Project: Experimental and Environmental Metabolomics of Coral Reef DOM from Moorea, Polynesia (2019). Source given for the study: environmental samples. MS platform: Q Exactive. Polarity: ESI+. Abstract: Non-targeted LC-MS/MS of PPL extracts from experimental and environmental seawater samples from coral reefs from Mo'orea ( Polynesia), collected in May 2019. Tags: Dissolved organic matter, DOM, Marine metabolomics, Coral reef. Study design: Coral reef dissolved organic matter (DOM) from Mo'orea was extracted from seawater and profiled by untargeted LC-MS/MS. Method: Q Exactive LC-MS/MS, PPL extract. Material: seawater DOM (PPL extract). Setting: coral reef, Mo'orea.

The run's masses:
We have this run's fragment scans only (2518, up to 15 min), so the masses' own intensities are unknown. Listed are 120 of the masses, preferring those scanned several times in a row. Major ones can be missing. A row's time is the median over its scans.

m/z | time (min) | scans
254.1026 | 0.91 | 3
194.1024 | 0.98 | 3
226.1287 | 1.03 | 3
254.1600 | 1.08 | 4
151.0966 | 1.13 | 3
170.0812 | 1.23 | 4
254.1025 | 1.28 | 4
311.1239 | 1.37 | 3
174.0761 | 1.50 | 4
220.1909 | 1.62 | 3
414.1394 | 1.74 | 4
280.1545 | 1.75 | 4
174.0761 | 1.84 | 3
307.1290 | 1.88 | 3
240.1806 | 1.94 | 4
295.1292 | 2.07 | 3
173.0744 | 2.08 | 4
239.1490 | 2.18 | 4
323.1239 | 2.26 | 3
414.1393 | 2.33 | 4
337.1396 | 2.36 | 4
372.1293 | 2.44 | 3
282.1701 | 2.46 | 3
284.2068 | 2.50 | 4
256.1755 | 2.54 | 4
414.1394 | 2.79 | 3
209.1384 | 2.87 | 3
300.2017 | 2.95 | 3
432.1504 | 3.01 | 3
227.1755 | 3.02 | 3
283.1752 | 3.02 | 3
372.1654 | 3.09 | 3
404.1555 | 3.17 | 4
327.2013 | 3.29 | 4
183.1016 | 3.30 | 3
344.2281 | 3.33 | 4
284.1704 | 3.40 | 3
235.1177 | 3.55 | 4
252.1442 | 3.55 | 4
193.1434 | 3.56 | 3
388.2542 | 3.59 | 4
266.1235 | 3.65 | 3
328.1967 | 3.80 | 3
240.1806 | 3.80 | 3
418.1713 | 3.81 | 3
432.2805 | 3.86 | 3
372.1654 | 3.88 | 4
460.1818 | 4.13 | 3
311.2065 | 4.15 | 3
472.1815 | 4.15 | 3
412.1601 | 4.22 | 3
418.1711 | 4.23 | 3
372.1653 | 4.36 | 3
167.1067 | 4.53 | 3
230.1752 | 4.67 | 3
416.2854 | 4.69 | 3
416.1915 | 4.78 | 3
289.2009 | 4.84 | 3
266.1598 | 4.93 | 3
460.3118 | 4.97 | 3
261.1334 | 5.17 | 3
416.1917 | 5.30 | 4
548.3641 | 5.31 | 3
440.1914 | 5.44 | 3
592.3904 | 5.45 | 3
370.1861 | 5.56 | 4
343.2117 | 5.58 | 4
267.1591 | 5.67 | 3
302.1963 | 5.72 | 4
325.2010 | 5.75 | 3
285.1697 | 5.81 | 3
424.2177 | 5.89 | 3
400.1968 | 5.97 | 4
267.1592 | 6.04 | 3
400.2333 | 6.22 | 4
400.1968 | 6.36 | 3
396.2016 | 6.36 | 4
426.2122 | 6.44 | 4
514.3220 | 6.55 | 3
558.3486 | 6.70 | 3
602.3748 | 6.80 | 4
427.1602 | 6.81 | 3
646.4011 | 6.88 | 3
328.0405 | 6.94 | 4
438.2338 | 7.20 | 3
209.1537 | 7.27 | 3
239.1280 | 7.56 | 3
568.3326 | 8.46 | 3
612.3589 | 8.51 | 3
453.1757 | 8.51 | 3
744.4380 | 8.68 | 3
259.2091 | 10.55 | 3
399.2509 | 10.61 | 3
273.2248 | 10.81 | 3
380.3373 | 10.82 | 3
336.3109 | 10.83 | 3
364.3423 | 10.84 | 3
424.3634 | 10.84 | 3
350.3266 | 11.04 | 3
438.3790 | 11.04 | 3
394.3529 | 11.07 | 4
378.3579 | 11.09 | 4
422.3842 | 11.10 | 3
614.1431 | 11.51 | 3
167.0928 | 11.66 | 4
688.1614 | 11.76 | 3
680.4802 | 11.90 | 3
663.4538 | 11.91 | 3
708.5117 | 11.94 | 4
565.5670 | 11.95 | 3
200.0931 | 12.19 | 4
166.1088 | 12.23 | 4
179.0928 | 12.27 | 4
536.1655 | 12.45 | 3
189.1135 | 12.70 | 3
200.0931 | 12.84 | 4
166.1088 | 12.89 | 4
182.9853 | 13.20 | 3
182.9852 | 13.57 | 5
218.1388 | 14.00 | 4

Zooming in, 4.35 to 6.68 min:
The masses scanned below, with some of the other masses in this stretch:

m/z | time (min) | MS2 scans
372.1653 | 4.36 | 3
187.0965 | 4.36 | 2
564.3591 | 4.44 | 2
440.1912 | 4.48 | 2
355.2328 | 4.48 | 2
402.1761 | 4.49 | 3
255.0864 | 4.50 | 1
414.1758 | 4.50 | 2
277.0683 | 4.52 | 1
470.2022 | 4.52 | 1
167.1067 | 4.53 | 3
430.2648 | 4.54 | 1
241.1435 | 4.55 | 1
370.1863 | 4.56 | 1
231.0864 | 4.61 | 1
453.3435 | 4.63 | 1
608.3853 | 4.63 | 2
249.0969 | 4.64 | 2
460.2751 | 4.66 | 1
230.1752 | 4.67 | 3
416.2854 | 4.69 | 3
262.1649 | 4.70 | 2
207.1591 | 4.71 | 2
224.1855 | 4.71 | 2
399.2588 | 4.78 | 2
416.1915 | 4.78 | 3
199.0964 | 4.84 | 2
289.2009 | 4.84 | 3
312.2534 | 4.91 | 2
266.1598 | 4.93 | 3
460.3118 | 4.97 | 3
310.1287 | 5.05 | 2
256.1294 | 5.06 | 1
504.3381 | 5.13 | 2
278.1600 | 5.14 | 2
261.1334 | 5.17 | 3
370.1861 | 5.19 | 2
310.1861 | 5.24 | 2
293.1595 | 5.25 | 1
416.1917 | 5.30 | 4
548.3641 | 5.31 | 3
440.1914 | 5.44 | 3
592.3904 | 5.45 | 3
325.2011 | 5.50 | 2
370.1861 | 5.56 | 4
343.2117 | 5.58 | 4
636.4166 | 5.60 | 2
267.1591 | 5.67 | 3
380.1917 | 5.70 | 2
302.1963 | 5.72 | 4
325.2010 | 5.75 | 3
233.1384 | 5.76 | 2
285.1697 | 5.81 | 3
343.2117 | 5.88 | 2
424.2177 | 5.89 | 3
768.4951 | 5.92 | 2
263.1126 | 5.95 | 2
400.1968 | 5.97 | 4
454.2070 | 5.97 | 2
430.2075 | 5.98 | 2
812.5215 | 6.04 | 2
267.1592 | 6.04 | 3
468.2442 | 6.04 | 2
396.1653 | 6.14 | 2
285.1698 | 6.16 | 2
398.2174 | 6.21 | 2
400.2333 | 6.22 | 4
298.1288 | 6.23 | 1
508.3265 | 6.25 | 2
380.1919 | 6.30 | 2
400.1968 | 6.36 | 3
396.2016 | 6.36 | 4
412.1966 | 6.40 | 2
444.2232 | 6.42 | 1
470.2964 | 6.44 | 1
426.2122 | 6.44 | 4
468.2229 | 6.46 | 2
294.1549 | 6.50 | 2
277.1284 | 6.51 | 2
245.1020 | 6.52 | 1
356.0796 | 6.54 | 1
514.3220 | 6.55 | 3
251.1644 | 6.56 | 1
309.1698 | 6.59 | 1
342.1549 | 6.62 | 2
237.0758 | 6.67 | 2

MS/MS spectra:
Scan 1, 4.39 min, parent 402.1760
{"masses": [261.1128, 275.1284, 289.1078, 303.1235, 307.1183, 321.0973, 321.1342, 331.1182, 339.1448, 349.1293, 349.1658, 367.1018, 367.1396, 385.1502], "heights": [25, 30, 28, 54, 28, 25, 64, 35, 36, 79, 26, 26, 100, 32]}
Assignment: Likely formula C18H24O9 ([M+NH4]+, ion C18H28NO9+). (p = 0.99).
Annotated peaks:
- m/z 261.1128 C15H17O4+
- m/z 275.1284 C16H19O4+
- m/z 289.1078 C16H17O5+
- m/z 303.1235 C17H19O5+
- m/z 307.1183 C16H19O6+
- m/z 321.0973 C16H17O7+
- m/z 321.1342 C17H21O6+
- m/z 331.1182 C18H19O6+
- m/z 339.1448 C17H23O7+
- m/z 349.1293 C18H21O7+
- m/z 367.1396 C18H23O8+
- m/z 385.1502 C18H25O9+

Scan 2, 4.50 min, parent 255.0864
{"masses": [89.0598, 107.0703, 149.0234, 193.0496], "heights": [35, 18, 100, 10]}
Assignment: Tentatively 2-[2-(2-hydroxyethoxy)ethoxycarbonyl]benzoic acid, O=C(O)c1ccccc1C(=O)OCCOCCO (C12H14O6, [M+H]+). (p = 0.57). Class: Benzene and substituted derivatives.
Annotated peaks:
- m/z 89.0598 C4H9O2+
- m/z 107.0703 C4H11O3+
- m/z 149.0234 C8H5O3+
- m/z 193.0496 C10H9O4+
Ranked candidates for C12H14O6 [M+H]+:
- 2-[2-(2-hydroxyethoxy)ethoxycarbonyl]benzoic acid, O=C(O)c1ccccc1C(=O)OCCOCCO (57%)
- bis(2-hydroxyethyl) benzene-1,2-dicarboxylate, O=C(OCCO)c1ccccc1C(=O)OCCO (5%)
- other (38%)

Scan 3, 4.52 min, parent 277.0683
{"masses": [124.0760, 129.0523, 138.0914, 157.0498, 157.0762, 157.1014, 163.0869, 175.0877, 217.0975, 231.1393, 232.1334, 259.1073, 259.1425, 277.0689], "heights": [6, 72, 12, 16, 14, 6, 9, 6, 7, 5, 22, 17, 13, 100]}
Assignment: Comes out with scan 2, and the two masses fit one molecule, C12H14O6, as [M+H]+ there and [M+Na]+ here. So this ion is probably C12H14NaO6+.
Annotated peaks:
- m/z 129.0523 C4H10NaO3+
- m/z 157.0498 C7H9O4+
- m/z 277.0689 C12H14NaO6+ (precursor)
Ranked candidates for C12H14O6 [M+Na]+:
- 2-[2-(2-hydroxyethoxy)ethoxycarbonyl]benzoic acid, O=C(O)c1ccccc1C(=O)OCCOCCO (18%)
- other (82%)

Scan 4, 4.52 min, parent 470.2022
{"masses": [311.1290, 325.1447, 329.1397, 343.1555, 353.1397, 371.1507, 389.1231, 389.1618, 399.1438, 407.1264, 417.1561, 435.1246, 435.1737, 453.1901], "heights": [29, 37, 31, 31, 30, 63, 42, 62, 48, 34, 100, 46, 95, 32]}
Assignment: Likely formula C22H28O10 ([M+NH4]+, ion C22H32NO10+). (p = 0.94).
Annotated peaks:
- m/z 311.1290 C19H19O4+
- m/z 325.1447 C20H21O4+
- m/z 329.1397 C19H21O5+
- m/z 343.1555 C20H23O5+
- m/z 353.1397 C21H21O5+
- m/z 389.1231 C20H21O8+
- m/z 399.1438 C22H23O7+
- m/z 417.1561 C22H25O8+

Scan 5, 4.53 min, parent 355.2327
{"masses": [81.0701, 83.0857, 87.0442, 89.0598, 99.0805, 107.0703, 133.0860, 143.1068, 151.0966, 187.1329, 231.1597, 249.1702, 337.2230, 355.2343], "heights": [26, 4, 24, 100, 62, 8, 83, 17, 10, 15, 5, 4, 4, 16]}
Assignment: Ion formula C16H35O8+; adduct and structure open. (p = 0.99).
Annotated peaks:
- m/z 81.0701 C6H9+
- m/z 83.0857 C6H11+
- m/z 87.0442 C4H7O2+
- m/z 89.0598 C4H9O2+
- m/z 99.0805 C6H11O+
- m/z 107.0703 C4H11O3+
- m/z 133.0860 C6H13O3+
- m/z 143.1068 C8H15O2+
- m/z 151.0966 C6H15O4+
- m/z 187.1329 C10H19O3+
- m/z 249.1702 C12H25O5+
- m/z 337.2230 C16H33O7+
- m/z 355.2343 C16H35O8+ (precursor)

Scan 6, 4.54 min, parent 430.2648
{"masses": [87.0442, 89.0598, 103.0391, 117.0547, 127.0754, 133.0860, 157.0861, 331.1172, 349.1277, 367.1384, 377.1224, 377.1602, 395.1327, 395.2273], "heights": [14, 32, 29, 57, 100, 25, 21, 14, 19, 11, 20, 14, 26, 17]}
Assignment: Likely formula C18H36O10 ([M+NH4]+, ion C18H40NO10+). (p = 0.97).
Annotated peaks:
- m/z 87.0442 C4H7O2+
- m/z 89.0598 C4H9O2+
- m/z 103.0391 C4H7O3+
- m/z 117.0547 C5H9O3+
- m/z 127.0754 C7H11O2+
- m/z 133.0860 C6H13O3+
- m/z 157.0861 C8H13O3+
- m/z 395.2273 C18H35O9+

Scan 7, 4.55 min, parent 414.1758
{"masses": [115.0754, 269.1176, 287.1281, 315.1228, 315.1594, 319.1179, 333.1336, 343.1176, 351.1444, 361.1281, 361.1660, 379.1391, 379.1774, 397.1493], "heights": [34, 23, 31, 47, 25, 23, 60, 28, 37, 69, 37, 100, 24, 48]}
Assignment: Likely formula C19H24O9 ([M+NH4]+, ion C19H28NO9+). (p = 0.98).
Annotated peaks:
- m/z 115.0754 C6H11O2+
- m/z 269.1176 C17H17O3+
- m/z 287.1281 C17H19O4+
- m/z 315.1228 C18H19O5+
- m/z 319.1179 C17H19O6+
- m/z 333.1336 C18H21O6+
- m/z 343.1176 C19H19O6+
- m/z 351.1444 C18H23O7+
- m/z 361.1281 C19H21O7+
- m/z 379.1391 C19H23O8+
- m/z 397.1493 C19H25O9+

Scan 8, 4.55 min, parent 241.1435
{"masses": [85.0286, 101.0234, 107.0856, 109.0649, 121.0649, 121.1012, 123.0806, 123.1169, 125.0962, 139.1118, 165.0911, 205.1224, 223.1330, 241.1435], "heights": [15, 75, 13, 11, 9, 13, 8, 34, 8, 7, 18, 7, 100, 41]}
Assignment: Likely formula C13H20O4 ([M+H]+, ion C13H21O4+). (p = 0.95).
Annotated peaks:
- m/z 85.0286 C4H5O2+
- m/z 101.0234 C4H5O3+
- m/z 107.0856 C8H11+
- m/z 109.0649 C7H9O+
- m/z 121.0649 C8H9O+
- m/z 121.1012 C9H13+
- m/z 123.0806 C8H11O+
- m/z 123.1169 C9H15+
- m/z 125.0962 C8H13O+
- m/z 139.1118 C9H15O+
- m/z 165.0911 C10H13O2+
- m/z 205.1224 C13H17O2+
- m/z 223.1330 C13H19O3+
- m/z 241.1435 C13H21O4+ (precursor)

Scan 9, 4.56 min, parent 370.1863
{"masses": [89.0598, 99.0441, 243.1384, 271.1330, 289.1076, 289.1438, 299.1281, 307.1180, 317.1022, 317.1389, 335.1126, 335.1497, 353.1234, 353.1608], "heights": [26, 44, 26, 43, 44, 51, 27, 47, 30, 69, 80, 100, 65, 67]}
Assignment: Likely formula C18H24O7 ([M+NH4]+, ion C18H28NO7+). (p = 0.97).
Annotated peaks:
- m/z 89.0598 C4H9O2+
- m/z 99.0441 C5H7O2+
- m/z 243.1384 C16H19O2+
- m/z 271.1330 C17H19O3+
- m/z 289.1076 C16H17O5+
- m/z 289.1438 C17H21O4+
- m/z 299.1281 C18H19O4+
- m/z 307.1180 C16H19O6+
- m/z 317.1389 C18H21O5+
- m/z 335.1497 C18H23O6+
- m/z 353.1608 C18H25O7+

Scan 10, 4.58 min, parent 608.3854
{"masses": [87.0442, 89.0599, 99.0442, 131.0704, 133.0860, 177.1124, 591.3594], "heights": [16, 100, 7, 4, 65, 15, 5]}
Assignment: C26H54O14, [M+NH4]+: HO-PEG13-OH or an isomer (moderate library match). C(COCCOCCOCCOCCOCCOCCO)OCCOCCOCCOCCOCCOCCO.
Annotated peaks:
- m/z 87.0442 C4H7O2+
- m/z 89.0599 C4H9O2+
- m/z 133.0860 C6H13O3+
- m/z 177.1124 C8H17O4+

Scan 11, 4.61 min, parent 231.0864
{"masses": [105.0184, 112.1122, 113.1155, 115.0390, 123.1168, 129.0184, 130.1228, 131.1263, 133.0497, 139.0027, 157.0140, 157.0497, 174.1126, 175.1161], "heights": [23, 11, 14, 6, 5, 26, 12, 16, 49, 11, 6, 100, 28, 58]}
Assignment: Ion formula C10H15O6+; adduct and structure open. This ion alone may not settle the call. (p = 0.98).
Annotated peaks:
- m/z 105.0184 C3H5O4+
- m/z 115.0390 C5H7O3+
- m/z 129.0184 C5H5O4+
- m/z 133.0497 C5H9O4+
- m/z 157.0140 C6H5O5+
- m/z 157.0497 C7H9O4+

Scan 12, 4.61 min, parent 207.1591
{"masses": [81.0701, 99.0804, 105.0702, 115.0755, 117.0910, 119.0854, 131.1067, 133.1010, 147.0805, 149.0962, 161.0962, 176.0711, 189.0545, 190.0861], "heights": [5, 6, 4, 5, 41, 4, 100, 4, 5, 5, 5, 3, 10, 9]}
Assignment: Likely formula C10H22O4 ([M+H]+, ion C10H23O4+). (p = 0.97). Class: Organooxygen compounds.
Annotated peaks:
- m/z 81.0701 C6H9+
- m/z 99.0804 C6H11O+
- m/z 105.0702 C8H9+
- m/z 117.0910 C6H13O2+
- m/z 119.0854 C9H11+
- m/z 131.1067 C7H15O2+

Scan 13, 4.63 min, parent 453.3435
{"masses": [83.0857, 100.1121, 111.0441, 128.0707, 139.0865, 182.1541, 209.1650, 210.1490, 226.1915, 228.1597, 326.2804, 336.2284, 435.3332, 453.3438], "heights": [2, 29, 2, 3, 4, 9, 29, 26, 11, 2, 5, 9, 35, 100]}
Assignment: Ion formula C24H45N4O4+; adduct and structure open. (p = 1.00). Class: Lactams.
Annotated peaks:
- m/z 83.0857 C6H11+
- m/z 100.1121 C6H14N+
- m/z 111.0441 C6H7O2+
- m/z 128.0707 C6H10NO2+
- m/z 139.0865 C7H11N2O+
- m/z 182.1541 C11H20NO+
- m/z 209.1650 C12H21N2O+
- m/z 210.1490 C12H20NO2+
- m/z 226.1915 C12H24N3O+
- m/z 228.1597 C12H22NO3+
- m/z 326.2804 C18H36N3O2+
- m/z 336.2284 C18H30N3O3+
- m/z 435.3332 C24H43N4O3+
- m/z 453.3438 C24H45N4O4+ (precursor)

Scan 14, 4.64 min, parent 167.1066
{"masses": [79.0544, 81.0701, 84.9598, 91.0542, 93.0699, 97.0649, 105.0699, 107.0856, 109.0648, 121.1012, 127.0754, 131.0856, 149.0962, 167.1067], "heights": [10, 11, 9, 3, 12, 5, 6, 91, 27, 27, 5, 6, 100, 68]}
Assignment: Ion formula C10H15O2+; adduct and structure open. (p = 1.00).
Annotated peaks:
- m/z 79.0544 C6H7+
- m/z 81.0701 C6H9+
- m/z 93.0699 C7H9+
- m/z 97.0649 C6H9O+
- m/z 105.0699 C8H9+
- m/z 107.0856 C8H11+
- m/z 109.0648 C7H9O+
- m/z 121.1012 C9H13+
- m/z 127.0754 C7H11O2+
- m/z 131.0856 C10H11+
- m/z 149.0962 C10H13O+
- m/z 167.1067 C10H15O2+ (precursor)

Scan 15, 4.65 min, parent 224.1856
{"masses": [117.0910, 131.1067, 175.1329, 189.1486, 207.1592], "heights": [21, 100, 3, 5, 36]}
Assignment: Comes out with scan 12, and together they fit one molecule, C10H22O4, as [M+H]+ there and [M+NH4]+ here. That would make the ion C10H26NO4+.
Annotated peaks:
- m/z 117.0910 C6H13O2+
- m/z 131.1067 C7H15O2+
- m/z 189.1486 C10H21O3+
- m/z 207.1592 C10H23O4+
Ranked candidates for C10H22O4 [M+NH4]+:
- COCC(C)OCC(C)OCC(C)O (8%)
- 3-[3-(3-methoxypropoxy)propoxy]propan-1-ol, COCCCOCCCOCCCO (7%)
- 1-[1-(2-methoxypropoxy)propan-2-yloxy]propan-2-ol, COC(C)COCC(C)OCC(C)O (7%)
- 1-[2-(2-methoxypropoxy)propoxy]propan-2-ol, COC(C)COC(C)COCC(C)O (3%)
- other (75%)

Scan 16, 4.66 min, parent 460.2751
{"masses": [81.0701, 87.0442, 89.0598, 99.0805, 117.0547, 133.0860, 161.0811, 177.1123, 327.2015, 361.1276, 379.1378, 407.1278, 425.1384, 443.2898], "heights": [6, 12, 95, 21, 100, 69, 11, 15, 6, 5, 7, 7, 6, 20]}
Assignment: Likely formula C19H38O11 ([M+NH4]+, ion C19H42NO11+). (p = 0.97). Class: Carboxylic acids and derivatives.
Annotated peaks:
- m/z 81.0701 C6H9+
- m/z 87.0442 C4H7O2+
- m/z 89.0598 C4H9O2+
- m/z 99.0805 C6H11O+
- m/z 117.0547 C5H9O3+
- m/z 133.0860 C6H13O3+
- m/z 161.0811 C7H13O4+
- m/z 177.1123 C8H17O4+
- m/z 327.2015 C14H31O8+
Ranked candidates for C19H38O11 [M+NH4]+:
- COC(=O)COCCOCCOCCOCCOCCOCCOCCOCCO (23%)
- O=C(O)CCOCCOCCOCCOCCOCCOCCOCCOCCO (7%)
- other (70%)

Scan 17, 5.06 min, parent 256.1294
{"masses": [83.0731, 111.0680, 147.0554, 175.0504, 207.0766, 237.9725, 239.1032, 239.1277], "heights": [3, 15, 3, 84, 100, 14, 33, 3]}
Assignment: Likely formula C11H14N2O4 ([M+NH4]+, ion C11H18N3O4+). (p = 0.97).
Annotated peaks:
- m/z 175.0504 C9H7N2O2+
- m/z 207.0766 C10H11N2O3+
- m/z 239.1032 C11H15N2O4+
Ranked candidates for C11H14N2O4 [M+NH4]+:
- Obtucarbamate A, COC(=O)Nc1ccc(C)c(NC(=O)OC)c1 (21%)
- Obtucarbamate B, COC(=O)Nc1cccc(NC(=O)OC)c1C (4%)
- other (75%)

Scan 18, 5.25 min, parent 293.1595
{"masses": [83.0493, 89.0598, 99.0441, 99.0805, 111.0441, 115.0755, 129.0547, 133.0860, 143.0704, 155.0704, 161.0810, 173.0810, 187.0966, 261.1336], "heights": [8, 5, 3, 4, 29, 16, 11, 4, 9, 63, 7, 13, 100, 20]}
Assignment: Likely formula C13H24O7 ([M+H]+, ion C13H25O7+). (p = 1.00).
Annotated peaks:
- m/z 83.0493 C5H7O+
- m/z 89.0598 C4H9O2+
- m/z 111.0441 C6H7O2+
- m/z 115.0755 C6H11O2+
- m/z 129.0547 C6H9O3+
- m/z 133.0860 C6H13O3+
- m/z 143.0704 C7H11O3+
- m/z 155.0704 C8H11O3+
- m/z 161.0810 C7H13O4+
- m/z 173.0810 C8H13O4+
- m/z 187.0966 C9H15O4+
- m/z 261.1336 C12H21O6+

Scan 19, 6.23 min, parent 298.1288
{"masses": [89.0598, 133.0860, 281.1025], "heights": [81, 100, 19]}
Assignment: Likely formula C14H16O6 ([M+NH4]+, ion C14H20NO6+). (p = 0.74).
Annotated peaks:
- m/z 89.0598 C4H9O2+
- m/z 133.0860 C6H13O3+
- m/z 281.1025 C14H17O6+
Ranked candidates for C14H16O6 [M+NH4]+:
- O=C1OCCOCCOCCOC(=O)c2ccccc21 (in silico) (13%)
- O=C1OCCOCCOCCOC(=O)c2cccc1c2 (8%)
- O=C1OCCOCCOCCOC(=O)c2ccc1cc2 (4%)
- other (75%)

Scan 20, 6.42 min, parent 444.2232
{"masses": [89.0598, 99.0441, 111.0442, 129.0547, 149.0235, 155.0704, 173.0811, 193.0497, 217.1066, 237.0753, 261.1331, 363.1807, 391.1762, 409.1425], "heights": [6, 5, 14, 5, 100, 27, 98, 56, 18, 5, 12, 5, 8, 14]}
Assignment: Likely formula C21H30O9 ([M+NH4]+, ion C21H34NO9+). (p = 0.98).
Annotated peaks:
- m/z 89.0598 C4H9O2+
- m/z 99.0441 C5H7O2+
- m/z 111.0442 C6H7O2+
- m/z 129.0547 C6H9O3+
- m/z 149.0235 C8H5O3+
- m/z 155.0704 C8H11O3+
- m/z 173.0811 C8H13O4+
- m/z 193.0497 C10H9O4+
- m/z 217.1066 C10H17O5+
- m/z 237.0753 C12H13O5+
- m/z 261.1331 C12H21O6+
- m/z 363.1807 C20H27O6+
- m/z 391.1762 C21H27O7+

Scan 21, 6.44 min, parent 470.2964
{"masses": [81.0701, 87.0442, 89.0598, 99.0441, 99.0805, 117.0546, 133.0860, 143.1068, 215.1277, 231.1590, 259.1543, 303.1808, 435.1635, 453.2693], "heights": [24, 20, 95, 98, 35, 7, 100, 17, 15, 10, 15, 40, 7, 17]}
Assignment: Likely formula C21H40O10 ([M+NH4]+, ion C21H44NO10+). (p = 0.92).
Annotated peaks:
- m/z 81.0701 C6H9+
- m/z 87.0442 C4H7O2+
- m/z 89.0598 C4H9O2+
- m/z 99.0441 C5H7O2+
- m/z 99.0805 C6H11O+
- m/z 117.0546 C5H9O3+
- m/z 133.0860 C6H13O3+
- m/z 143.1068 C8H15O2+
- m/z 215.1277 C11H19O4+
- m/z 231.1590 C12H23O4+
- m/z 453.2693 C21H41O10+

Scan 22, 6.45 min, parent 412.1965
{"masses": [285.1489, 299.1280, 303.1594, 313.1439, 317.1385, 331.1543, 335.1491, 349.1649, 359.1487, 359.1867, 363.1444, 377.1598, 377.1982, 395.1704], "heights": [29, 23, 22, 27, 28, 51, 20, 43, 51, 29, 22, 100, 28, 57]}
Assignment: Likely formula C20H26O8 ([M+NH4]+, ion C20H30NO8+). (p = 0.97).
Annotated peaks:
- m/z 285.1489 C18H21O3+
- m/z 299.1280 C18H19O4+
- m/z 303.1594 C18H23O4+
- m/z 313.1439 C19H21O4+
- m/z 317.1385 C18H21O5+
- m/z 331.1543 C19H23O5+
- m/z 335.1491 C18H23O6+
- m/z 349.1649 C19H25O6+
- m/z 359.1487 C20H23O6+
- m/z 363.1444 C19H23O7+
- m/z 377.1598 C20H25O7+
- m/z 395.1704 C20H27O8+

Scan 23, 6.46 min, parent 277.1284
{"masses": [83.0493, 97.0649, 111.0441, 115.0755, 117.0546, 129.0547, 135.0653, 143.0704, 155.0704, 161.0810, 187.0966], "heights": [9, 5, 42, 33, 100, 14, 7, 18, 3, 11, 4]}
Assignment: Likely formula C12H20O7 ([M+H]+, ion C12H21O7+). (p = 0.99).
Annotated peaks:
- m/z 83.0493 C5H7O+
- m/z 97.0649 C6H9O+
- m/z 111.0441 C6H7O2+
- m/z 115.0755 C6H11O2+
- m/z 117.0546 C5H9O3+
- m/z 129.0547 C6H9O3+
- m/z 135.0653 C5H11O4+
- m/z 143.0704 C7H11O3+
- m/z 161.0810 C7H13O4+

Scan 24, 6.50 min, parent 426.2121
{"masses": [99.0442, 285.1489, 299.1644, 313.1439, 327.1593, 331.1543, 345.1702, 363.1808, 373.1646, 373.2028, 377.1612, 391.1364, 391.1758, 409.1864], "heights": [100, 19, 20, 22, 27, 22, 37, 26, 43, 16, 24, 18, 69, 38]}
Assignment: Likely formula C21H28O8 ([M+NH4]+, ion C21H32NO8+). (p = 0.95).
Annotated peaks:
- m/z 99.0442 C5H7O2+
- m/z 285.1489 C18H21O3+
- m/z 299.1644 C19H23O3+
- m/z 313.1439 C19H21O4+
- m/z 327.1593 C20H23O4+
- m/z 331.1543 C19H23O5+
- m/z 345.1702 C20H25O5+
- m/z 363.1808 C20H27O6+
- m/z 373.1646 C21H25O6+
- m/z 391.1758 C21H27O7+
- m/z 409.1864 C21H29O8+

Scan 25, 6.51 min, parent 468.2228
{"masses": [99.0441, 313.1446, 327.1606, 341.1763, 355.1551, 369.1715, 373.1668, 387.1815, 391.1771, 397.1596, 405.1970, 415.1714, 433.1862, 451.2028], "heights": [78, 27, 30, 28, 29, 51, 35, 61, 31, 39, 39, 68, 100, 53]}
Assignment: Likely formula C23H30O9 ([M+NH4]+, ion C23H34NO9+). (p = 0.92).
Annotated peaks:
- m/z 99.0441 C5H7O2+
- m/z 355.1551 C21H23O5+
- m/z 387.1815 C22H27O6+
- m/z 433.1862 C23H29O8+

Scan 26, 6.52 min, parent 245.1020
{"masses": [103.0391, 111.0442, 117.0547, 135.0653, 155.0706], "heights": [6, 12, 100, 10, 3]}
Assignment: Ion formula C11H17O6+; adduct and structure open. This ion alone may not settle the call. (p = 0.93).
Annotated peaks:
- m/z 103.0391 C4H7O3+
- m/z 111.0442 C6H7O2+
- m/z 117.0547 C5H9O3+
- m/z 135.0653 C5H11O4+

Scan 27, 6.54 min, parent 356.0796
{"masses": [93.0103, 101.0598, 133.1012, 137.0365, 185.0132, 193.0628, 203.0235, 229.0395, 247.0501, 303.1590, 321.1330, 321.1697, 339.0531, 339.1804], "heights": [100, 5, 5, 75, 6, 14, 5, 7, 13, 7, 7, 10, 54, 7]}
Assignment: Likely formula C11H21Cl3O5 ([M+NH4]+, ion C11H25Cl3NO5+). (p = 0.97). Class: Glycerolipids.
Annotated peaks:
- m/z 93.0103 C3H6ClO+
- m/z 101.0598 C5H9O2+
- m/z 133.1012 C10H13+
- m/z 137.0365 C5H10ClO2+
- m/z 185.0132 C6H11Cl2O2+
- m/z 193.0628 C8H14ClO3+
- m/z 203.0235 C6H13Cl2O3+
- m/z 229.0395 C8H15Cl2O3+
- m/z 247.0501 C8H17Cl2O4+
- m/z 339.0531 C11H22Cl3O5+
Ranked candidates for C11H21Cl3O5 [M+NH4]+:
- OC(CCl)COCCOCC(CCl)OCC(O)CCl (10%)
- other (90%)

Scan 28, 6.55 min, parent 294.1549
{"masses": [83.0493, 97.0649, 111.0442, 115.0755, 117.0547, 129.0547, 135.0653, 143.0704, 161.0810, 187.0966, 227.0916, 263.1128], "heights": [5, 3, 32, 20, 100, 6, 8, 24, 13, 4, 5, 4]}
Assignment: Likely formula C12H20O7 ([M+NH4]+, ion C12H24NO7+). (p = 0.99).
Annotated peaks:
- m/z 83.0493 C5H7O+
- m/z 111.0442 C6H7O2+
- m/z 115.0755 C6H11O2+
- m/z 117.0547 C5H9O3+
- m/z 129.0547 C6H9O3+
- m/z 135.0653 C5H11O4+
- m/z 143.0704 C7H11O3+
- m/z 161.0810 C7H13O4+
- m/z 187.0966 C9H15O4+
- m/z 227.0916 C11H15O5+

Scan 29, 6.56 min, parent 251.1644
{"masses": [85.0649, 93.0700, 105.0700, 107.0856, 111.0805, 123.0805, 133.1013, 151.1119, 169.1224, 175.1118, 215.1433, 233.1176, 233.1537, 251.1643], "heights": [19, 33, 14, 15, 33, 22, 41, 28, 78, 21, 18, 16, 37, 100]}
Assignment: Ion formula C15H23O3+; adduct and structure open. (p = 1.00).
Annotated peaks:
- m/z 85.0649 C5H9O+
- m/z 93.0700 C7H9+
- m/z 105.0700 C8H9+
- m/z 107.0856 C8H11+
- m/z 111.0805 C7H11O+
- m/z 123.0805 C8H11O+
- m/z 133.1013 C10H13+
- m/z 151.1119 C10H15O+
- m/z 169.1224 C10H17O2+
- m/z 175.1118 C12H15O+
- m/z 215.1433 C15H19O+
- m/z 233.1537 C15H21O2+
- m/z 251.1643 C15H23O3+ (precursor)

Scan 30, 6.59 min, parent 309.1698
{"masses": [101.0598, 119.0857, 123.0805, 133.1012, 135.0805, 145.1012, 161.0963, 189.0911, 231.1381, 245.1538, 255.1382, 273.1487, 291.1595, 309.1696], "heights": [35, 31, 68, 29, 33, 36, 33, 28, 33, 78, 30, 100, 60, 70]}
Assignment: Likely formula C17H24O5 ([M+H]+, ion C17H25O5+). (p = 0.89).
Annotated peaks:
- m/z 101.0598 C5H9O2+
- m/z 119.0857 C9H11+
- m/z 123.0805 C8H11O+
- m/z 133.1012 C10H13+
- m/z 135.0805 C9H11O+
- m/z 145.1012 C11H13+
- m/z 161.0963 C11H13O+
- m/z 189.0911 C12H13O2+
- m/z 231.1381 C15H19O2+
- m/z 245.1538 C16H21O2+
- m/z 255.1382 C17H19O2+
- m/z 273.1487 C17H21O3+
- m/z 291.1595 C17H23O4+
- m/z 309.1696 C17H25O5+ (precursor)

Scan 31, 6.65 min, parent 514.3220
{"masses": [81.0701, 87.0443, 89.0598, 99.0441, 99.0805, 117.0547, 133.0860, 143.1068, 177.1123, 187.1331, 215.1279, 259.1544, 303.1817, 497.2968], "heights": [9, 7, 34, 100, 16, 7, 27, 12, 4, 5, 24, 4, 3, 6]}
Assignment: Likely formula C23H44O11 ([M+NH4]+, ion C23H48NO11+). (p = 0.94).
Annotated peaks:
- m/z 81.0701 C6H9+
- m/z 87.0443 C4H7O2+
- m/z 89.0598 C4H9O2+
- m/z 99.0441 C5H7O2+
- m/z 99.0805 C6H11O+
- m/z 117.0547 C5H9O3+
- m/z 133.0860 C6H13O3+
- m/z 143.1068 C8H15O2+
- m/z 187.1331 C10H19O3+
- m/z 215.1279 C11H19O4+
- m/z 259.1544 C13H23O5+
- m/z 497.2968 C23H45O11+

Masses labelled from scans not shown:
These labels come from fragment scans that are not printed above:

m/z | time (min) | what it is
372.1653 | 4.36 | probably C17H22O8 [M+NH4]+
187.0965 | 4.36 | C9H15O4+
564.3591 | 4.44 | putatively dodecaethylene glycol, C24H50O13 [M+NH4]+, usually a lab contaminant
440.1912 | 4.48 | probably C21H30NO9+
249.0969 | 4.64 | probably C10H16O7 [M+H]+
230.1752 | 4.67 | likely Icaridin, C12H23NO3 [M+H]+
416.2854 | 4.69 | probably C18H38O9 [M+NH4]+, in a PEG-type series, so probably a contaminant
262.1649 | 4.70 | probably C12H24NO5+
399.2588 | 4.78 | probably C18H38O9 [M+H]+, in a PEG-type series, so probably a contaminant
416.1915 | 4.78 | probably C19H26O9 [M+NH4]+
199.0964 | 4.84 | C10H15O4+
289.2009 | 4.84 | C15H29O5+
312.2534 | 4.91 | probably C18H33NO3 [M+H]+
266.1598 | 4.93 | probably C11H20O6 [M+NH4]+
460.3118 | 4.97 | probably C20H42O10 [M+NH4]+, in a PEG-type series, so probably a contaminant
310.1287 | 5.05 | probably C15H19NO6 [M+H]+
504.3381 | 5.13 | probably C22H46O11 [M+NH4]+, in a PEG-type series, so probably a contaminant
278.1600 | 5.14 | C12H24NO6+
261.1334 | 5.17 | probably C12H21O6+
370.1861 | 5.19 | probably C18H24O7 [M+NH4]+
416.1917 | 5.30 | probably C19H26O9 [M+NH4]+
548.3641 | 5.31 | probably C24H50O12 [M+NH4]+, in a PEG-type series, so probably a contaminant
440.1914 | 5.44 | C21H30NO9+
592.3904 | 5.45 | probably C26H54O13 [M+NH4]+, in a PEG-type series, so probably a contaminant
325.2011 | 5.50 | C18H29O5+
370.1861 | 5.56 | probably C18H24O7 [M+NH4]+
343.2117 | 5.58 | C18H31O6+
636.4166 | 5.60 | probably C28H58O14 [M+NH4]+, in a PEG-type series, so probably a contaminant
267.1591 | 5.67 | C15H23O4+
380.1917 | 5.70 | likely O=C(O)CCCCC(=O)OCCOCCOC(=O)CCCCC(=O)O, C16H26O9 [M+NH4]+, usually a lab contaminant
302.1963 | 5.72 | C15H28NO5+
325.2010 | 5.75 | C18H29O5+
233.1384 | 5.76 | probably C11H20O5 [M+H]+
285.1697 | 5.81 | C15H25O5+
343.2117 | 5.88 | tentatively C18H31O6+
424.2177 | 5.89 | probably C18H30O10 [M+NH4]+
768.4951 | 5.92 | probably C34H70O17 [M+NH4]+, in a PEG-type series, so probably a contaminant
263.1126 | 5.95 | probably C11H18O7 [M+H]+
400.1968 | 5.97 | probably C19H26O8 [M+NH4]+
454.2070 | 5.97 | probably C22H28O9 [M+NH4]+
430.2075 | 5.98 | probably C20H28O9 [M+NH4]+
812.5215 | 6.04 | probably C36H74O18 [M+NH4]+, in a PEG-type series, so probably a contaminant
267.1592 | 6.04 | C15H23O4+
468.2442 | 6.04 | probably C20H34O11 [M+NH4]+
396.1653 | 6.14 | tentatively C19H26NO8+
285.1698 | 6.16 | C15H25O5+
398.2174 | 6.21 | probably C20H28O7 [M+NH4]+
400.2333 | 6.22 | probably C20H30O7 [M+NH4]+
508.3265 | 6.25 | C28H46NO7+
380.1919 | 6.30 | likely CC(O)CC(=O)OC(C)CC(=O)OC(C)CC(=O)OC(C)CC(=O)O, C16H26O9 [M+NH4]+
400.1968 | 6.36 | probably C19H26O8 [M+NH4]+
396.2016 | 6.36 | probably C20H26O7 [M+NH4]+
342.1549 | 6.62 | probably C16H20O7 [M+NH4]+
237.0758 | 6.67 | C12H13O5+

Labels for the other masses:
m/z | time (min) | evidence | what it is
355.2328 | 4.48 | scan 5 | C16H35O8+, in a PEG-type series, so probably a contaminant
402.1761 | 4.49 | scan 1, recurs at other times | probably C18H24O9 [M+NH4]+ (perhaps background, or a peak's tail)
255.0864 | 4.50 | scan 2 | tentatively 2-[2-(2-hydroxyethoxy)ethoxycarbonyl]benzoic acid, C12H14O6 [M+H]+, usually a lab contaminant
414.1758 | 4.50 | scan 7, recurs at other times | probably C19H24O9 [M+NH4]+ (perhaps background, or a peak's tail)
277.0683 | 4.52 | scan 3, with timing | probably [M+Na]+ of the molecule that gives 255.0864 (C12H14O6), usually a lab contaminant
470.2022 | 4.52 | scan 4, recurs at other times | probably C22H28O10 [M+NH4]+ (perhaps background, or a peak's tail)
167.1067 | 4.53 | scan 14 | C10H15O2+
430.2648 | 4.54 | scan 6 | probably C18H36O10 [M+NH4]+, in a PEG-type series, so probably a contaminant
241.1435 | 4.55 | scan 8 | probably C13H20O4 [M+H]+
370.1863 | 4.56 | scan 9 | probably C18H24O7 [M+NH4]+
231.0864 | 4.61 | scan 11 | probably C10H15O6+
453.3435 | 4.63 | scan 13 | C24H45N4O4+
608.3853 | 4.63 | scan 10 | tentatively HO-PEG13-OH or an isomer, C26H54O14 [M+NH4]+, usually a lab contaminant
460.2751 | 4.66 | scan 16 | probably C19H38O11 [M+NH4]+
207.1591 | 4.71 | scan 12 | probably C10H22O4 [M+H]+
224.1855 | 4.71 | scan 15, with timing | probably [M+NH4]+ of the molecule that gives 207.1591 (C10H22O4)
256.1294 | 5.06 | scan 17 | probably C11H14N2O4 [M+NH4]+
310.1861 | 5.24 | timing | probably [M+NH4]+ of the molecule that gives 293.1595 (C13H24O7)
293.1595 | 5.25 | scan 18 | probably C13H24O7 [M+H]+
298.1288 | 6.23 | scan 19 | probably C14H16O6 [M+NH4]+
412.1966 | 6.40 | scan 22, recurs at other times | probably C20H26O8 [M+NH4]+ (perhaps background, or a peak's tail)
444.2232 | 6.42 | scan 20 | probably C21H30O9 [M+NH4]+
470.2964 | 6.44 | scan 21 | probably C21H40O10 [M+NH4]+, in a PEG-type series, so probably a contaminant
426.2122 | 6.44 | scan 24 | probably C21H28O8 [M+NH4]+
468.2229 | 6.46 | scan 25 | probably C23H30O9 [M+NH4]+
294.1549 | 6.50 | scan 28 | probably C12H20O7 [M+NH4]+
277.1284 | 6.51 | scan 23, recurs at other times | probably C12H20O7 [M+H]+ (perhaps background, or a peak's tail)
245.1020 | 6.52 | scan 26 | probably C11H17O6+
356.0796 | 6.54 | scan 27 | probably C11H21Cl3O5 [M+NH4]+
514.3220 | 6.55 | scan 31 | probably C23H44O11 [M+NH4]+, in a PEG-type series, so probably a contaminant
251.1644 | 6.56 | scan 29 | C15H23O3+
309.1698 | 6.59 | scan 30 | probably C17H24O5 [M+H]+

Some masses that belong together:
- At 4.50 min, 2 masses probably come from one molecule, tentatively 2-[2-(2-hydroxyethoxy)ethoxycarbonyl]benzoic acid (C12H14O6), usually a lab contaminant: 255.0864 [M+H]+ and 277.0683 [M+Na]+.
- At 4.71 min, 2 masses probably come from one molecule, C10H22O4: 207.1591 [M+H]+ and 224.1855 [M+NH4]+.
- At 5.25 min, 2 masses probably come from one molecule, C13H24O7: 293.1595 [M+H]+ and 310.1861 [M+NH4]+.